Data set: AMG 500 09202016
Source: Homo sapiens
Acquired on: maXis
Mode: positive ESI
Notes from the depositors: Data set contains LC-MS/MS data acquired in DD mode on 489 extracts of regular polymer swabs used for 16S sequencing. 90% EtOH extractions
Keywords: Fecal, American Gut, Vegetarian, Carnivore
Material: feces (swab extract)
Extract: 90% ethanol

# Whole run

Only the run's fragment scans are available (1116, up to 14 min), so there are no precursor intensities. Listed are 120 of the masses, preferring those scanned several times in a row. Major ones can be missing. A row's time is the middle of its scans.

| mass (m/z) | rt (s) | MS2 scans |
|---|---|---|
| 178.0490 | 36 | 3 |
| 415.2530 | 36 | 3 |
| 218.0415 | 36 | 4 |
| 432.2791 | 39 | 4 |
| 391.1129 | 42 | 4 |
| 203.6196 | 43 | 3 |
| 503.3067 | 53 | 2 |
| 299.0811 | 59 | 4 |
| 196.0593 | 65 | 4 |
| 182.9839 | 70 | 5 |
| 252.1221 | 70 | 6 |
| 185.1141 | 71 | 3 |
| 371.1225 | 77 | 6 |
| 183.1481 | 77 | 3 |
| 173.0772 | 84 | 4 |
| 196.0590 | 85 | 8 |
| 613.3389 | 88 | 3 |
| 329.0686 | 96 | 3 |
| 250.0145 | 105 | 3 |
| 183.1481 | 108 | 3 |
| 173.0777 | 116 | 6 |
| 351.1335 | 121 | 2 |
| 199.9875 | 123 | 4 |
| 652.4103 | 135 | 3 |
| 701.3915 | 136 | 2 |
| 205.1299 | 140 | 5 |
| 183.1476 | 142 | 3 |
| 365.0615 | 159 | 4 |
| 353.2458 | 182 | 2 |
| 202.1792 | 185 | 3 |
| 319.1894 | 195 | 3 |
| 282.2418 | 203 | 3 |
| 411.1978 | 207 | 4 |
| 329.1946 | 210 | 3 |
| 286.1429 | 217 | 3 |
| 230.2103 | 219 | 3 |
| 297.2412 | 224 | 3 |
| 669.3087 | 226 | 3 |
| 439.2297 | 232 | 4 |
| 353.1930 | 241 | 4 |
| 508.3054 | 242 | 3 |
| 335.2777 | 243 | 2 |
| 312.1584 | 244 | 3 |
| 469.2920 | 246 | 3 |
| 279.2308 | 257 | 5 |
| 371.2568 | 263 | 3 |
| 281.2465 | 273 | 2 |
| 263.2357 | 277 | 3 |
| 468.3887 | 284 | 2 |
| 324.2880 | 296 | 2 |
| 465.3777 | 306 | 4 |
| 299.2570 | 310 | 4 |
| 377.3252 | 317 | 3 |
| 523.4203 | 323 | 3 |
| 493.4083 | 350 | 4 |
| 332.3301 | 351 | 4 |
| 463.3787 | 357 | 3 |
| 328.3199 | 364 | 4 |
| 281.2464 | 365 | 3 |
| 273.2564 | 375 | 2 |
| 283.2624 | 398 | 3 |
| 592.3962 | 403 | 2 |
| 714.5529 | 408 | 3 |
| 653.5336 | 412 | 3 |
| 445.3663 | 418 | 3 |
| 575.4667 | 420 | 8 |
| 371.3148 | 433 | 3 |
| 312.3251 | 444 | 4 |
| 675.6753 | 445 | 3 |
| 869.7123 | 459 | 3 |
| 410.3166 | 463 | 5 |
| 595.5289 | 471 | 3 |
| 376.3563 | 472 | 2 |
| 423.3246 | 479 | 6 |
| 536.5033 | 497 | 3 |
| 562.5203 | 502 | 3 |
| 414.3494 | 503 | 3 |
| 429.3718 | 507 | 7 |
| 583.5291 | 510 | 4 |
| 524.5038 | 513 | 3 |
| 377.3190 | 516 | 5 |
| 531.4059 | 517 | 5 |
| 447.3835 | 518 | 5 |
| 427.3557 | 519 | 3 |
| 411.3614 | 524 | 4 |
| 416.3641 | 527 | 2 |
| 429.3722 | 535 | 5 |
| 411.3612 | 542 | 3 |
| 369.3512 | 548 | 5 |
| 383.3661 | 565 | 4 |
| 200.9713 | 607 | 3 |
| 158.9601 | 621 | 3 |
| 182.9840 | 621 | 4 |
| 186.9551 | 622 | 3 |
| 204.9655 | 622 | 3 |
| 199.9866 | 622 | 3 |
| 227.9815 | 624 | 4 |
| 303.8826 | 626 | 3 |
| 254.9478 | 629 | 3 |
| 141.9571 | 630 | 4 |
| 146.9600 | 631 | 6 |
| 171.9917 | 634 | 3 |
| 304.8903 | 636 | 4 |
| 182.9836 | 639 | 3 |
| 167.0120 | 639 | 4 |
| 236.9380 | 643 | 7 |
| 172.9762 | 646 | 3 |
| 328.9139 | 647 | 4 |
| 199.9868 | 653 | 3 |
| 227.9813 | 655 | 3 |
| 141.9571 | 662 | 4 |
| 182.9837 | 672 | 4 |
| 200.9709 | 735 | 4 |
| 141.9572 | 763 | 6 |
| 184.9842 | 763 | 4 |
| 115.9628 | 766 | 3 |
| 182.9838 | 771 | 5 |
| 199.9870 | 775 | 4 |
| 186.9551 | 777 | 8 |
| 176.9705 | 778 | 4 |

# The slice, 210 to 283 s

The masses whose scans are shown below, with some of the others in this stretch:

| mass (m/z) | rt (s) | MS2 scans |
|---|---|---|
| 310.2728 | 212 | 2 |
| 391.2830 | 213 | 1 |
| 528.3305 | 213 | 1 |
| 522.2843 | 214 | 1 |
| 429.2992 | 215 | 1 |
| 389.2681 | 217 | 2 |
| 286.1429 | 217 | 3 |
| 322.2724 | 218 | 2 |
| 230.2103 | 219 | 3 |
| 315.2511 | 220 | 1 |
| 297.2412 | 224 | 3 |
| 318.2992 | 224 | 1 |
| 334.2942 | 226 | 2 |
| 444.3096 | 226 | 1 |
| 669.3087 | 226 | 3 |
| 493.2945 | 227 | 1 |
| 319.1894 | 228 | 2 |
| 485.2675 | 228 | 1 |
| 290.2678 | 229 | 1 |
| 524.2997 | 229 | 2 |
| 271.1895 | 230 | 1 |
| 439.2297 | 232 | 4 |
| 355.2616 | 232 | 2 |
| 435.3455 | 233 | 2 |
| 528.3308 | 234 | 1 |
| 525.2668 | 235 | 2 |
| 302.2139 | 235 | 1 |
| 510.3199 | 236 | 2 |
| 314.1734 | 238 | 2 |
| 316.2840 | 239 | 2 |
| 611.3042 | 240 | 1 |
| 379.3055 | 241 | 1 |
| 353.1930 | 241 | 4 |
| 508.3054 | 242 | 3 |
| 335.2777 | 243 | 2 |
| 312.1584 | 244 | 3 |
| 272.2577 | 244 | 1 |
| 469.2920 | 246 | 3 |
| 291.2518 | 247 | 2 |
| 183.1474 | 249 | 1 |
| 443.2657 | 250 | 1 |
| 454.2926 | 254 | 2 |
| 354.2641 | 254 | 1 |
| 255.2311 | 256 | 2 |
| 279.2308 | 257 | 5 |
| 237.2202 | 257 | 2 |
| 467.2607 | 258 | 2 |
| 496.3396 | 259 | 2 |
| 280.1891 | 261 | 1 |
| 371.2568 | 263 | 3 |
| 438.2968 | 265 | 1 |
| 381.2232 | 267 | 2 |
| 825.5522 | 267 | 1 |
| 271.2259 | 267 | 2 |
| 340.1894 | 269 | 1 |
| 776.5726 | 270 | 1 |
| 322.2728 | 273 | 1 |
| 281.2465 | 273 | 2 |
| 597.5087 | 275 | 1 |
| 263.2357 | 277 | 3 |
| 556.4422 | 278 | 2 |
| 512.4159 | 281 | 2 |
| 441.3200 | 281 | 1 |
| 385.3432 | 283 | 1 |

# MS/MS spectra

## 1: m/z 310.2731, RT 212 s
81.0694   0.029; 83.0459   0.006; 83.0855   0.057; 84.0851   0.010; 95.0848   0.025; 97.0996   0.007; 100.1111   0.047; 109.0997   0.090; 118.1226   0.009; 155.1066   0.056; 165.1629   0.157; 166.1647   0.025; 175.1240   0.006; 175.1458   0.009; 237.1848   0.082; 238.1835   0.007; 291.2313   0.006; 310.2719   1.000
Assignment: Level 2: dicyclomine | C19H35NO2 | [M+H]+ | CCN(CC)CCOC(=O)C1(C2CCCCC2)CCCCC1. (Organic acids and derivatives / Carboxylic acids and derivatives).
Peak formulas, by exact mass:
81.0694 C6H9+
83.0855 C6H11+
95.0848 C7H11+
97.0996 C7H13+
100.1111 C6H14N+
109.0997 C8H13+
118.1226 C6H16NO+
165.1629 C12H21+
310.2719 C19H36NO2+ precursor

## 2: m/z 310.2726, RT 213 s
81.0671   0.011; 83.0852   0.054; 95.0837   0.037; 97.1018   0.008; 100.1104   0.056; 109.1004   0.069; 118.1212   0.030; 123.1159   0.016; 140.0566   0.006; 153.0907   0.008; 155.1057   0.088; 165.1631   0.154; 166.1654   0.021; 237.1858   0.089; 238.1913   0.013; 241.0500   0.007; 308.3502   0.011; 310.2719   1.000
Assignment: Level 2: dicyclomine | C19H35NO2 | [M+H]+ | CCN(CC)CCOC(=O)C1(C2CCCCC2)CCCCC1.
Peak formulas, by exact mass:
83.0852 C6H11+
95.0837 C7H11+
100.1104 C6H14N+
109.1004 C8H13+
118.1212 C6H16NO+
123.1159 C9H15+
153.0907 C9H13O2+
155.1057 C9H15O2+
165.1631 C12H21+
310.2719 C19H36NO2+ precursor

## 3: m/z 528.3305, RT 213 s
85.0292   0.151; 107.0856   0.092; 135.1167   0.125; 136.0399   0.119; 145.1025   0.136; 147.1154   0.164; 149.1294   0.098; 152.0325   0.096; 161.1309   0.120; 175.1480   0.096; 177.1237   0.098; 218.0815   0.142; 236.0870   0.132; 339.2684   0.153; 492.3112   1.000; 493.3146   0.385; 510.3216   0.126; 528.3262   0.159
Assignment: Best ion formula, uncertain: C31H46NO6+. This spectrum alone may not be enough to confirm it.

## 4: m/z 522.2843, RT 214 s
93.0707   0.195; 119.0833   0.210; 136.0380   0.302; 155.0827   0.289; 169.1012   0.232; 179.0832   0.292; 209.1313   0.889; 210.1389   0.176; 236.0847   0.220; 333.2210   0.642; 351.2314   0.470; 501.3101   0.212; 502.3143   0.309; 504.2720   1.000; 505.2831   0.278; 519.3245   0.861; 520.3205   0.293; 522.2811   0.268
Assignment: Best ion formula, uncertain: C26H45NNaO6S+.
Peak formulas, by exact mass:
136.0380 C7H6NO2+
169.1012 C8H18NaS+
179.0832 C14H11+
236.0847 C13H16O2S+•
504.2720 C26H43NNaO5S+
522.2811 C26H45NNaO6S+ precursor

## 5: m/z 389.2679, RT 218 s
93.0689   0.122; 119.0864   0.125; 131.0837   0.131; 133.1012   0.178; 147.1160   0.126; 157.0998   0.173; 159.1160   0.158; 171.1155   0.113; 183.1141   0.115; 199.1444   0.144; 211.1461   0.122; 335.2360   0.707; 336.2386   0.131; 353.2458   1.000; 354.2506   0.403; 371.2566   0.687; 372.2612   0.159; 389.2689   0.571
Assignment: Level 3: C24H36O4 | [M+H]+ | CC(CCC(=O)O)C1CCC2C3C(=O)CC4CC(=O)CCC4(C)C3CCC12C or isomer.
Peak formulas, by exact mass:
131.0837 C10H11+
133.1012 C10H13+
147.1160 C11H15+
157.0998 C12H13+
159.1160 C12H15+
171.1155 C13H15+
211.1461 C16H19+
335.2360 C24H31O+
353.2458 C24H33O2+
371.2566 C24H35O3+
389.2689 C24H37O4+ precursor

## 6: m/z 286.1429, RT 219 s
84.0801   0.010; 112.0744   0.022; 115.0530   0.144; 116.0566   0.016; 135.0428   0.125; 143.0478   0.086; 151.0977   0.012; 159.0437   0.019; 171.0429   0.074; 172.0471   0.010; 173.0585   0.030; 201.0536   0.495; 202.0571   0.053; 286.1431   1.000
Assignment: C17H19NO3, seen as [M+H]+. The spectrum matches Piperine, O=C(C=CC=Cc1ccc2c(c1)OCO2)N1CCCCC1 (MSI level 2).
Peak formulas, by exact mass:
84.0801 C5H10N+ tetrahydropyridinium (piperidine type)
112.0744 C6H10NO+
115.0530 C9H7+
135.0428 C8H7O2+
143.0478 C10H7O+
159.0437 C10H7O2+
171.0429 C11H7O2+
173.0585 C11H9O2+
201.0536 C12H9O3+
286.1431 C17H20NO3+ precursor

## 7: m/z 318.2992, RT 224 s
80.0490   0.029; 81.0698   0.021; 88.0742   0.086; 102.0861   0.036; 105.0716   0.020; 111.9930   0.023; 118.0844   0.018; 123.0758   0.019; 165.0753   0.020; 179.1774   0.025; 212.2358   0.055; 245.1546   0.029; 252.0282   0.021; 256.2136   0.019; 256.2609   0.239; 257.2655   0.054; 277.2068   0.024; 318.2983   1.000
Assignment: The ion is C18H40NO3+.
Peak formulas, by exact mass:
80.0490 C5H6N+
81.0698 C6H9+
88.0742 C4H10NO+
118.0844 C5H12NO2+
212.2358 C14H30N+
256.2609 C16H34NO+
318.2983 C18H40NO3+ precursor

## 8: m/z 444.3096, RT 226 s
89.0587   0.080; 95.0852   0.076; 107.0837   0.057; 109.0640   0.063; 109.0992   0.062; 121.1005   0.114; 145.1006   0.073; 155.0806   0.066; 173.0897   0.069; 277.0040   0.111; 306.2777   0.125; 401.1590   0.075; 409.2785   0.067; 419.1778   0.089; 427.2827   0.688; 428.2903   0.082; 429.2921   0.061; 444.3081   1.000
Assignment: Best ion formula, uncertain: C27H42NO4+.
Peak formulas, by exact mass:
95.0852 C7H11+
107.0837 C8H11+
109.0640 C7H9O+
121.1005 C9H13+
145.1006 C11H13+
306.2777 C20H36NO+
427.2827 C27H39O4+
428.2903 C27H40O4+•
444.3081 C27H42NO4+ precursor

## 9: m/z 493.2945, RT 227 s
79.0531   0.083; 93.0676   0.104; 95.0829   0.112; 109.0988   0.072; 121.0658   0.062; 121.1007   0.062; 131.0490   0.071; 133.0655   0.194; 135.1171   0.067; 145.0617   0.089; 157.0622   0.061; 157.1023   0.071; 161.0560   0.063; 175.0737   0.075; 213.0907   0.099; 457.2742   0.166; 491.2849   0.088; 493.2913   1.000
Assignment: Small ions: 121.1007 C9H13+, 79.0531 C6H7+. Formula: undetermined. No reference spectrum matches.

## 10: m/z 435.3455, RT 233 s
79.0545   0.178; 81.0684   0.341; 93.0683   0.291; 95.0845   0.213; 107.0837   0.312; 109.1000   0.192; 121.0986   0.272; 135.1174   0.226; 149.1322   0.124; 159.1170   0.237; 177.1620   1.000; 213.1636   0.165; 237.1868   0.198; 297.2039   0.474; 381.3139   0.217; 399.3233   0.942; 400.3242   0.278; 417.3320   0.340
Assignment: The ion is C27H47O4+.
Peak formulas, by exact mass:
79.0545 C6H7+
81.0684 C6H9+
93.0683 C7H9+
95.0845 C7H11+
107.0837 C8H11+
109.1000 C8H13+
149.1322 C11H17+
177.1620 C13H21+
213.1636 C16H21+
297.2039 C17H29O4+
381.3139 C27H41O+
399.3233 C27H43O2+
417.3320 C27H45O3+

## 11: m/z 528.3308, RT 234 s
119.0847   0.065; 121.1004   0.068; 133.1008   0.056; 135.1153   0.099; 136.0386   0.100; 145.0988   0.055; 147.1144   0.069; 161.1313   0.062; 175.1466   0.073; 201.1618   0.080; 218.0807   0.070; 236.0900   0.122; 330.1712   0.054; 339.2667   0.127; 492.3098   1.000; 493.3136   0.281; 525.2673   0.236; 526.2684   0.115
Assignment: C31H46NO6+; most likely C31H45NO6 as [M+H]+. No structure assigned. Likely class: Steroids and steroid derivatives.
Peak formulas, by exact mass:
119.0847 C9H11+
121.1004 C9H13+
133.1008 C10H13+
135.1153 C10H15+
136.0386 C7H6NO2+
161.1313 C12H17+
175.1466 C13H19+
201.1618 C15H21+
218.0807 C12H12NO3+
236.0900 C12H14NO4+
339.2667 C24H35O+
492.3098 C31H42NO4+
Structure candidates for C31H45NO6 [M+H]+, most likely first:
0.12 CC(CCC(=O)Nc1ccc(O)c(C(=O)O)c1)C1CCC2C3C(O)CC4CC(O)CCC4(C)C3CCC12C
0.06 CC(CCC(=O)Nc1ccc(O)c(C(=O)O)c1)C1CCC2C3CCC4CC(O)CCC4(C)C3CC(O)C12C (in silico)
0.04 CC(CCC(=O)c1ccc(O)c(C(=O)O)c1N)C1CCC2C3C(O)CC4CC(O)CCC4(C)C3CCC12C
0.78 none of these

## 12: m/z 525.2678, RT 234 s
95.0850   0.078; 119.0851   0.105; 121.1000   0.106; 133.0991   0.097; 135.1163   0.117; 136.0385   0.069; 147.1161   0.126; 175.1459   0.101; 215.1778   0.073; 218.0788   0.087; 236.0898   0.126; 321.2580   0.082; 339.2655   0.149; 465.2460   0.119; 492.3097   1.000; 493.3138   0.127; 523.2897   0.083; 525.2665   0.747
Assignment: Best ion formula, uncertain: C25H42NaO10+. A better scan would help confirm this.

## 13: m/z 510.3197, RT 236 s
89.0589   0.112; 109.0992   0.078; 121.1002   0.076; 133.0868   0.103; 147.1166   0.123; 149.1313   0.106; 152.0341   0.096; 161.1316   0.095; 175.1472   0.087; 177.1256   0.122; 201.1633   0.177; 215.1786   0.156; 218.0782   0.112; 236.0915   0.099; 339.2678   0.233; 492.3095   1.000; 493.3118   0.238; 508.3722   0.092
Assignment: Elutes with scan 11, and together they fit one molecule, C31H45NO6, as [M+H]+ there and [M+H-H2O]+ here. The ion is then C31H44NO5+.
Peak formulas, by exact mass:
121.1002 C9H13+
147.1166 C11H15+
149.1313 C11H17+
152.0341 C7H6NO3+
161.1316 C12H17+
175.1472 C13H19+
177.1256 C12H17O+
201.1633 C15H21+
215.1786 C16H23+
218.0782 C12H12NO3+
236.0915 C12H14NO4+
339.2678 C24H35O+
492.3095 C31H42NO4+

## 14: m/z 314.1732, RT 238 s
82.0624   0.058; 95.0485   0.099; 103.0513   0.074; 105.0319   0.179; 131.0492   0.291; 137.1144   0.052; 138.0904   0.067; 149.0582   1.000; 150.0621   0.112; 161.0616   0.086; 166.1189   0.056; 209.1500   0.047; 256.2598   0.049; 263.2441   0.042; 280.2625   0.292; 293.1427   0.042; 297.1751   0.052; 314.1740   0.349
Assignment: Best ion formula, uncertain: C19H24NO3+.
Peak formulas, by exact mass:
95.0485 C6H7O+
105.0319 C7H5O+
131.0492 C9H7O+
138.0904 C8H12NO+
149.0582 C9H9O2+
314.1740 C19H24NO3+ precursor

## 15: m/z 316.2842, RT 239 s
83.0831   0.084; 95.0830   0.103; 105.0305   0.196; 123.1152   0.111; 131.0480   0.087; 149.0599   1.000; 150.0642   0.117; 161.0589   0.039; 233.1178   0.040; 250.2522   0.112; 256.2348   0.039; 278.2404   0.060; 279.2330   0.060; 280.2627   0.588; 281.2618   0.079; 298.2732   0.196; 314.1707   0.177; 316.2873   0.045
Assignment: The ion is C18H38NO3+. A better scan would help confirm this.

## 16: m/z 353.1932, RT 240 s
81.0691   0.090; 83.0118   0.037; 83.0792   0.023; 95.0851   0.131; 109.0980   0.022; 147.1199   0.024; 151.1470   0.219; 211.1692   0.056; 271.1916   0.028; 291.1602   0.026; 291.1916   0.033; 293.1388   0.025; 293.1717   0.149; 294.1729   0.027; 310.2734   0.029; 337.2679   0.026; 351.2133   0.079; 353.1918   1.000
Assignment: Best ion formula, uncertain: C17H30NaO6+. A better scan would help confirm this.
Peak formulas, by exact mass:
81.0691 C6H9+
83.0118 C4H3O2+
95.0851 C7H11+
151.1470 C11H19+
291.1916 C16H28NaO3+
353.1918 C17H30NaO6+ precursor

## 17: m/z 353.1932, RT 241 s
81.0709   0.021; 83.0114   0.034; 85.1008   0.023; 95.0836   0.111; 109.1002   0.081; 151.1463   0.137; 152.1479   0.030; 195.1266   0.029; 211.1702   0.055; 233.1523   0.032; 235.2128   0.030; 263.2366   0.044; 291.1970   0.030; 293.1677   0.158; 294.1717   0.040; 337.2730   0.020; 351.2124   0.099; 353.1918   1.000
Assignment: Best ion formula, uncertain: C17H30NaO6+. A better scan would help confirm this.

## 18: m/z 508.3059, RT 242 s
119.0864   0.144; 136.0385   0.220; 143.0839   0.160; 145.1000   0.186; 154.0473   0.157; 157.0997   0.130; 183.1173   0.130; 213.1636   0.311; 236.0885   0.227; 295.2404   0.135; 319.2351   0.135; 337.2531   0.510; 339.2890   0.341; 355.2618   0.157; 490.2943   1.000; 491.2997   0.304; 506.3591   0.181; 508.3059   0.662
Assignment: Mass differences fit H2O to 490.2943. Small ions: 157.0997 C12H13+, 145.1000 C11H13+, 143.0839 C11H11+. Formula: undetermined. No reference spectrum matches. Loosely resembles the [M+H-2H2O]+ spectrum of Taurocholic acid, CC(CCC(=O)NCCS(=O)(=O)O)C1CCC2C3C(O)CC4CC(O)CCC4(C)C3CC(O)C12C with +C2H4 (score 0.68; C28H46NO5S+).

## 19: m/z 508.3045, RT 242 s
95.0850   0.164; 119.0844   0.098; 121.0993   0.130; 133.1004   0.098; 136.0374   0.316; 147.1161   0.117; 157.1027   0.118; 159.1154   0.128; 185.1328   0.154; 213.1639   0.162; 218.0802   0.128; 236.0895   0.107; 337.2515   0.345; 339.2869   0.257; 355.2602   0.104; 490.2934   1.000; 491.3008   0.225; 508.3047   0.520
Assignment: Mass differences fit H2O to 490.2934. Small ions: 159.1154 C12H15+, 147.1161 C11H15+, 133.1004 C10H13+, 119.0844 C9H11+, 95.0850 C7H11+. Formula: undetermined. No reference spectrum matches. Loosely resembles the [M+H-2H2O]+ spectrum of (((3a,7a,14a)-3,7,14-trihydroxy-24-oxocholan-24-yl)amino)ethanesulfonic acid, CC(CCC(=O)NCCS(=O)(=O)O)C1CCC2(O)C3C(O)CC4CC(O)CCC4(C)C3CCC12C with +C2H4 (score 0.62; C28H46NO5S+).

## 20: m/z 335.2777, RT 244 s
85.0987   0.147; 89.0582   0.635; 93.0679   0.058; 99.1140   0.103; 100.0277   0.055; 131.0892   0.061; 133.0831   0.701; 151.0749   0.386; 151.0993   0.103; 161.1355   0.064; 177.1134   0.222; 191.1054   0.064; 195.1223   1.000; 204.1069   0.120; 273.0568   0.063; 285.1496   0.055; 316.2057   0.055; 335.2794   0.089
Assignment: The ion is C18H39O5+. A better scan would help confirm this.

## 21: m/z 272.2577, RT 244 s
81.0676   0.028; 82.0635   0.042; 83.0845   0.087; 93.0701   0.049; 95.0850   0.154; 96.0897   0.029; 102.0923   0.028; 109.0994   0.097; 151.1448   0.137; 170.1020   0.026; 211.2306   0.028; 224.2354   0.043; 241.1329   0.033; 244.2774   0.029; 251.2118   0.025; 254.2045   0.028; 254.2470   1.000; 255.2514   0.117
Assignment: The ion is C16H34NO2+.
Peak formulas, by exact mass:
82.0635 C5H8N+
83.0845 C6H11+
93.0701 C7H9+
95.0850 C7H11+
109.0994 C8H13+
224.2354 C15H30N+
254.2470 C16H32NO+

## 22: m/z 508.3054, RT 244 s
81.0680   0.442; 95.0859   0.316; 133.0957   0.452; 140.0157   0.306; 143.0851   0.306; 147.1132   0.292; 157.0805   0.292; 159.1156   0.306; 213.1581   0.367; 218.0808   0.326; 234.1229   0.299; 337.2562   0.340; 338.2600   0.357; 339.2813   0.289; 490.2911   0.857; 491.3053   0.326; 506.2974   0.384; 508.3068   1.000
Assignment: Mass differences fit H2O to 490.2911. Small ions: 159.1156 C12H15+, 143.0851 C11H11+, 133.0957 C5H13N2O2+, 95.0859 C7H11+. Formula: undetermined. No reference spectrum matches.

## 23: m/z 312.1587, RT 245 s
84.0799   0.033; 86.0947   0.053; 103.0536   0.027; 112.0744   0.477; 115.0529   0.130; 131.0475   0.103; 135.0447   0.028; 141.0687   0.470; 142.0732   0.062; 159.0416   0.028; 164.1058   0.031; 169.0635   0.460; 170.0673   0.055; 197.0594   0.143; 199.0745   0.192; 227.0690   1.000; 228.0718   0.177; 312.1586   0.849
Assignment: Likely Piperettine, O=C(C=CC=CC=Cc1ccc2c(c1)OCO2)N1CCCCC1 (C19H21NO3, [M+H]+). Likely class: Benzodioxoles.
Peak formulas, by exact mass:
86.0947 C5H12N+
112.0744 C6H10NO+
115.0529 C9H7+
131.0475 C9H7O+
141.0687 C11H9+
169.0635 C12H9O+
197.0594 C13H9O2+
199.0745 C13H11O2+
227.0690 C14H11O3+
312.1586 C19H22NO3+ precursor
Structure candidates for C19H21NO3 [M+H]+, most likely first:
0.71 Piperettine, O=C(C=CC=CC=Cc1ccc2c(c1)OCO2)N1CCCCC1
0.29 none of these

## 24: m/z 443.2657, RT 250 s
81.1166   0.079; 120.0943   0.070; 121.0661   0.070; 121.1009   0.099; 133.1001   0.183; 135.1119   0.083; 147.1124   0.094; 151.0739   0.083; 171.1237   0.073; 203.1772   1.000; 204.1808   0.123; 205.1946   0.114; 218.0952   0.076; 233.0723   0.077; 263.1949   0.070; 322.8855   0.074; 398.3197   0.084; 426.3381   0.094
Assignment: C23H39O8+; most likely C23H38O8 as [M+H]+. No structure assigned. A better scan would help confirm this.
Peak formulas, by exact mass:
121.1009 C9H13+
133.1001 C10H13+
151.0739 C9H11O2+
203.1772 C15H23+
205.1946 C15H25+

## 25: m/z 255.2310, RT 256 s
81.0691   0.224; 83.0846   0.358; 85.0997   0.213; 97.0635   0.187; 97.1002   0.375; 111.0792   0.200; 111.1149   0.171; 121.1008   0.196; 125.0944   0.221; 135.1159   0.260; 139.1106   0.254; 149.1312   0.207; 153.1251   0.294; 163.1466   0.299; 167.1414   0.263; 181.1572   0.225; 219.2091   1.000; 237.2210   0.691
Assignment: The ion is C16H31O2+.
Peak formulas, by exact mass:
81.0691 C6H9+
83.0846 C6H11+
85.0997 C6H13+
97.0635 C6H9O+
97.1002 C7H13+
111.0792 C7H11O+
111.1149 C8H15+
121.1008 C9H13+
125.0944 C8H13O+
135.1159 C10H15+
139.1106 C9H15O+
167.1414 C11H19O+
181.1572 C12H21O+
219.2091 C16H27+
237.2210 C16H29O+

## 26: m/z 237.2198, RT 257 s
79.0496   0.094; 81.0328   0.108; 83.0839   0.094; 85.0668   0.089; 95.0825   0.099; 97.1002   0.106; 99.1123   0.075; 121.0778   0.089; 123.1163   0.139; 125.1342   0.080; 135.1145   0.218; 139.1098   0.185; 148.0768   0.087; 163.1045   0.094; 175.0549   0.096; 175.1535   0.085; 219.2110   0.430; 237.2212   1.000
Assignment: The ion is C16H29O+.

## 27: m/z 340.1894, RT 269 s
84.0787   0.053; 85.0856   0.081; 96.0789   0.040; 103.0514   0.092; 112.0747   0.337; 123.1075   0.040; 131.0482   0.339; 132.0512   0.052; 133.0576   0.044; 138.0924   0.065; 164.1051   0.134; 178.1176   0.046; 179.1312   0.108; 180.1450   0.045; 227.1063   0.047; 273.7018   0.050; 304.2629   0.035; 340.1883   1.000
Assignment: Best ion formula, uncertain: C21H26NO3+.
Peak formulas, by exact mass:
112.0747 C6H10NO+
131.0482 C9H7O+
164.1051 C10H14NO+
227.1063 C15H15O2+
340.1883 C21H26NO3+ precursor

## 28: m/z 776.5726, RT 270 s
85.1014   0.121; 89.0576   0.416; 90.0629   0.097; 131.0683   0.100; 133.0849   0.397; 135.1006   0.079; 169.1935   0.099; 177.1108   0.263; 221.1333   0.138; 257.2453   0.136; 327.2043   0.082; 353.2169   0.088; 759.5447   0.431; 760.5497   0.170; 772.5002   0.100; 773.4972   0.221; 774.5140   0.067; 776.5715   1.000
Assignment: Best ion formula, uncertain: C38H82NO14+.
Peak formulas, by exact mass:
85.1014 C6H13+
131.0683 C6H11O3+
133.0849 C6H13O3+
135.1006 C6H15O3+
169.1935 C12H25+
177.1108 C8H17O4+
257.2453 C16H33O2+
353.2169 C19H31NO5+•
759.5447 C38H79O14+
776.5715 C38H82NO14+ precursor

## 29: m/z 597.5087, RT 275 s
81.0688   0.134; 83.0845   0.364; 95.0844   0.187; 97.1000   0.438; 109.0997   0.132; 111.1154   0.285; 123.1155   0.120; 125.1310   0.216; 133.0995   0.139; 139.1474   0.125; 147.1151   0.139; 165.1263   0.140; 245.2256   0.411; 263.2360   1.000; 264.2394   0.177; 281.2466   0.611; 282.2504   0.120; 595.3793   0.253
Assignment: The ion is C36H69O6+. Likely class: Fatty Acyls.
Peak formulas, by exact mass:
81.0688 C6H9+
83.0845 C6H11+
95.0844 C7H11+
97.1000 C7H13+
109.0997 C8H13+
111.1154 C8H15+
123.1155 C9H15+
125.1310 C9H17+
133.0995 C10H13+
139.1474 C10H19+
147.1151 C11H15+
165.1263 C11H17O+
245.2256 C18H29+
263.2360 C18H31O+
281.2466 C18H33O2+

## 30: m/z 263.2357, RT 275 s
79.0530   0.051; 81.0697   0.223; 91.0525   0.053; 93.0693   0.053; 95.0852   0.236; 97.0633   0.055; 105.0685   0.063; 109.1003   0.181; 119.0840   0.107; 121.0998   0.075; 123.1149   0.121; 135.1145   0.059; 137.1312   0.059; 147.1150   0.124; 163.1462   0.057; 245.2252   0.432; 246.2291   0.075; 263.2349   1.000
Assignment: The ion is C18H31O+. Likely class: Fatty Acyls.
Peak formulas, by exact mass:
79.0530 C6H7+
81.0697 C6H9+
91.0525 C7H7+
93.0693 C7H9+
95.0852 C7H11+
97.0633 C6H9O+
105.0685 C8H9+
109.1003 C8H13+
119.0840 C9H11+
121.0998 C9H13+
123.1149 C9H15+
137.1312 C10H17+
147.1150 C11H15+
163.1462 C12H19+
245.2252 C18H29+
263.2349 C18H31O+ precursor

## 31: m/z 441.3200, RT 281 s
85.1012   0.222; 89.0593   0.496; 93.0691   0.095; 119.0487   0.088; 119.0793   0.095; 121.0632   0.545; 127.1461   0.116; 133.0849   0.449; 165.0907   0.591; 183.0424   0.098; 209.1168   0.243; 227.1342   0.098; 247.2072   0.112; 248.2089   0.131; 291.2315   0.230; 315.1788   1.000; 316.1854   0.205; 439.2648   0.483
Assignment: C25H45O6+; most likely C25H44O6 as [M+H]+. No structure assigned. Likely class: Benzene and substituted derivatives.
Peak formulas, by exact mass:
85.1012 C6H13+
93.0691 C7H9+
119.0487 C8H7O+
121.0632 C8H9O+
127.1461 C9H19+
165.0907 C10H13O2+
209.1168 C12H17O3+
291.2315 C19H31O2+
315.1788 C16H27O6+
Structure candidates for C25H44O6 [M+H]+, most likely first:
0.23 CCCCCCC(C)(C)c1ccc(OCCOCCOCCOCCOCCO)cc1
0.22 CCCCCCCCCc1ccc(OCCOCCOCCOCCOCCO)cc1
0.55 none of these

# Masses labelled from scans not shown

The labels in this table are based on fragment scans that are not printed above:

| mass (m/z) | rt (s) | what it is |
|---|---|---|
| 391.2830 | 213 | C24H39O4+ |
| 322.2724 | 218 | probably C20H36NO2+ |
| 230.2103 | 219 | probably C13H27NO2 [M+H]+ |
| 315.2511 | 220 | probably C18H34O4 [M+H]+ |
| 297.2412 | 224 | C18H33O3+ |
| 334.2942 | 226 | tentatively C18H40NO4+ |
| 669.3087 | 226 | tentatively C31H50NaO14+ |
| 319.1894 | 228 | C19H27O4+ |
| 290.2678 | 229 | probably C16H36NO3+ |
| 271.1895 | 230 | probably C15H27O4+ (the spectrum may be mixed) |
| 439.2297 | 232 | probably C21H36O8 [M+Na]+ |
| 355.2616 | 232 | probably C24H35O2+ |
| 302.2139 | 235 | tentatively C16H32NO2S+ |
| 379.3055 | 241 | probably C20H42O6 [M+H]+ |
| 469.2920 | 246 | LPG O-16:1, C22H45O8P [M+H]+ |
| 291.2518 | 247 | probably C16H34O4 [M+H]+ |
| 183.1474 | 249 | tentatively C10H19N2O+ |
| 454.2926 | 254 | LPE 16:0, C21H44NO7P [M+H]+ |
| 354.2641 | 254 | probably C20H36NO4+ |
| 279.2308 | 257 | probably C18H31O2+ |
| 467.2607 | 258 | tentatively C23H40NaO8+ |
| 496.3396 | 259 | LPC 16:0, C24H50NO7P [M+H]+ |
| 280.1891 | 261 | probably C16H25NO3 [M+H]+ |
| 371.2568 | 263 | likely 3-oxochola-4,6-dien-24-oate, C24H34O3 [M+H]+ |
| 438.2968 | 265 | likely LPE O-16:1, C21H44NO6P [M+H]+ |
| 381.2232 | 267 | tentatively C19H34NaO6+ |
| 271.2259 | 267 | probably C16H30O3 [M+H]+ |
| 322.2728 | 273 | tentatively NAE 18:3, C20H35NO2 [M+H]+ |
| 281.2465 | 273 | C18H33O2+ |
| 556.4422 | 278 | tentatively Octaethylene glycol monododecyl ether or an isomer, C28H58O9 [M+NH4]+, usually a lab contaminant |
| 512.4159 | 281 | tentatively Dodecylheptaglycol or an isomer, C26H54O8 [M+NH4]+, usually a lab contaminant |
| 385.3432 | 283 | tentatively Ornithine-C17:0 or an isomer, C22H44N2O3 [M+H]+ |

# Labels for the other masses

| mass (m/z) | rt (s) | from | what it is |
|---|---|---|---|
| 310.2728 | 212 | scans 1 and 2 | putatively dicyclomine, C19H35NO2 [M+H]+ |
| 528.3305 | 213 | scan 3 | tentatively C31H46NO6+ |
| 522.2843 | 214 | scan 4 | tentatively C26H45NNaO6S+ |
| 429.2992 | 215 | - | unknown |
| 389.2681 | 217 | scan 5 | tentatively CC(CCC(=O)O)C1CCC2C3C(=O)CC4CC(=O)CCC4(C)C3CCC12C or an isomer, C24H36O4 [M+H]+ |
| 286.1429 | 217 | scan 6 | putatively Piperine, C17H19NO3 [M+H]+ |
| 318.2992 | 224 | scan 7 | C18H40NO3+ |
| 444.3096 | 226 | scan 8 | tentatively C27H42NO4+ |
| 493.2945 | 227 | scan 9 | unknown |
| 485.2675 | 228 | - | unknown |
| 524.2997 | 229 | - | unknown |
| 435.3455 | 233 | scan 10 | C27H47O4+ |
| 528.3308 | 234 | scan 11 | probably C31H45NO6 [M+H]+ |
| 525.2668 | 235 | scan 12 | tentatively C25H42NaO10+ |
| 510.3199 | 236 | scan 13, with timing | probably [M+H-H2O]+ of the molecule that gives 528.3308 (C31H45NO6) |
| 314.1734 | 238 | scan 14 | tentatively C19H24NO3+ |
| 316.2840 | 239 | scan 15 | probably C18H38NO3+ |
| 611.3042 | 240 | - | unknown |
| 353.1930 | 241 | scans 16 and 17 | tentatively C17H30NaO6+ |
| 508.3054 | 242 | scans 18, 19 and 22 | unknown |
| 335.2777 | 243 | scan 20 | probably C18H39O5+ |
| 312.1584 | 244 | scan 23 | likely Piperettine, C19H21NO3 [M+H]+ |
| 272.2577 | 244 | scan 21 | C16H34NO2+ |
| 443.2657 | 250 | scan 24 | probably C23H38O8 [M+H]+ |
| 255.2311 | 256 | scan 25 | C16H31O2+ |
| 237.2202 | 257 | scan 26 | probably C16H29O+ |
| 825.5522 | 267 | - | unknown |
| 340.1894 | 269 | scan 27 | tentatively C21H26NO3+ |
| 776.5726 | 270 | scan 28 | tentatively C38H82NO14+ |
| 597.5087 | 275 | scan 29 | C36H69O6+ |
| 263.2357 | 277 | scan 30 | C18H31O+ |
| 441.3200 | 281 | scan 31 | probably C25H44O6 [M+H]+ |

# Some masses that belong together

- At 234 s, 2 masses probably come from one molecule, C31H45NO6: 528.3308 [M+H]+ and 510.3199 [M+H-H2O]+.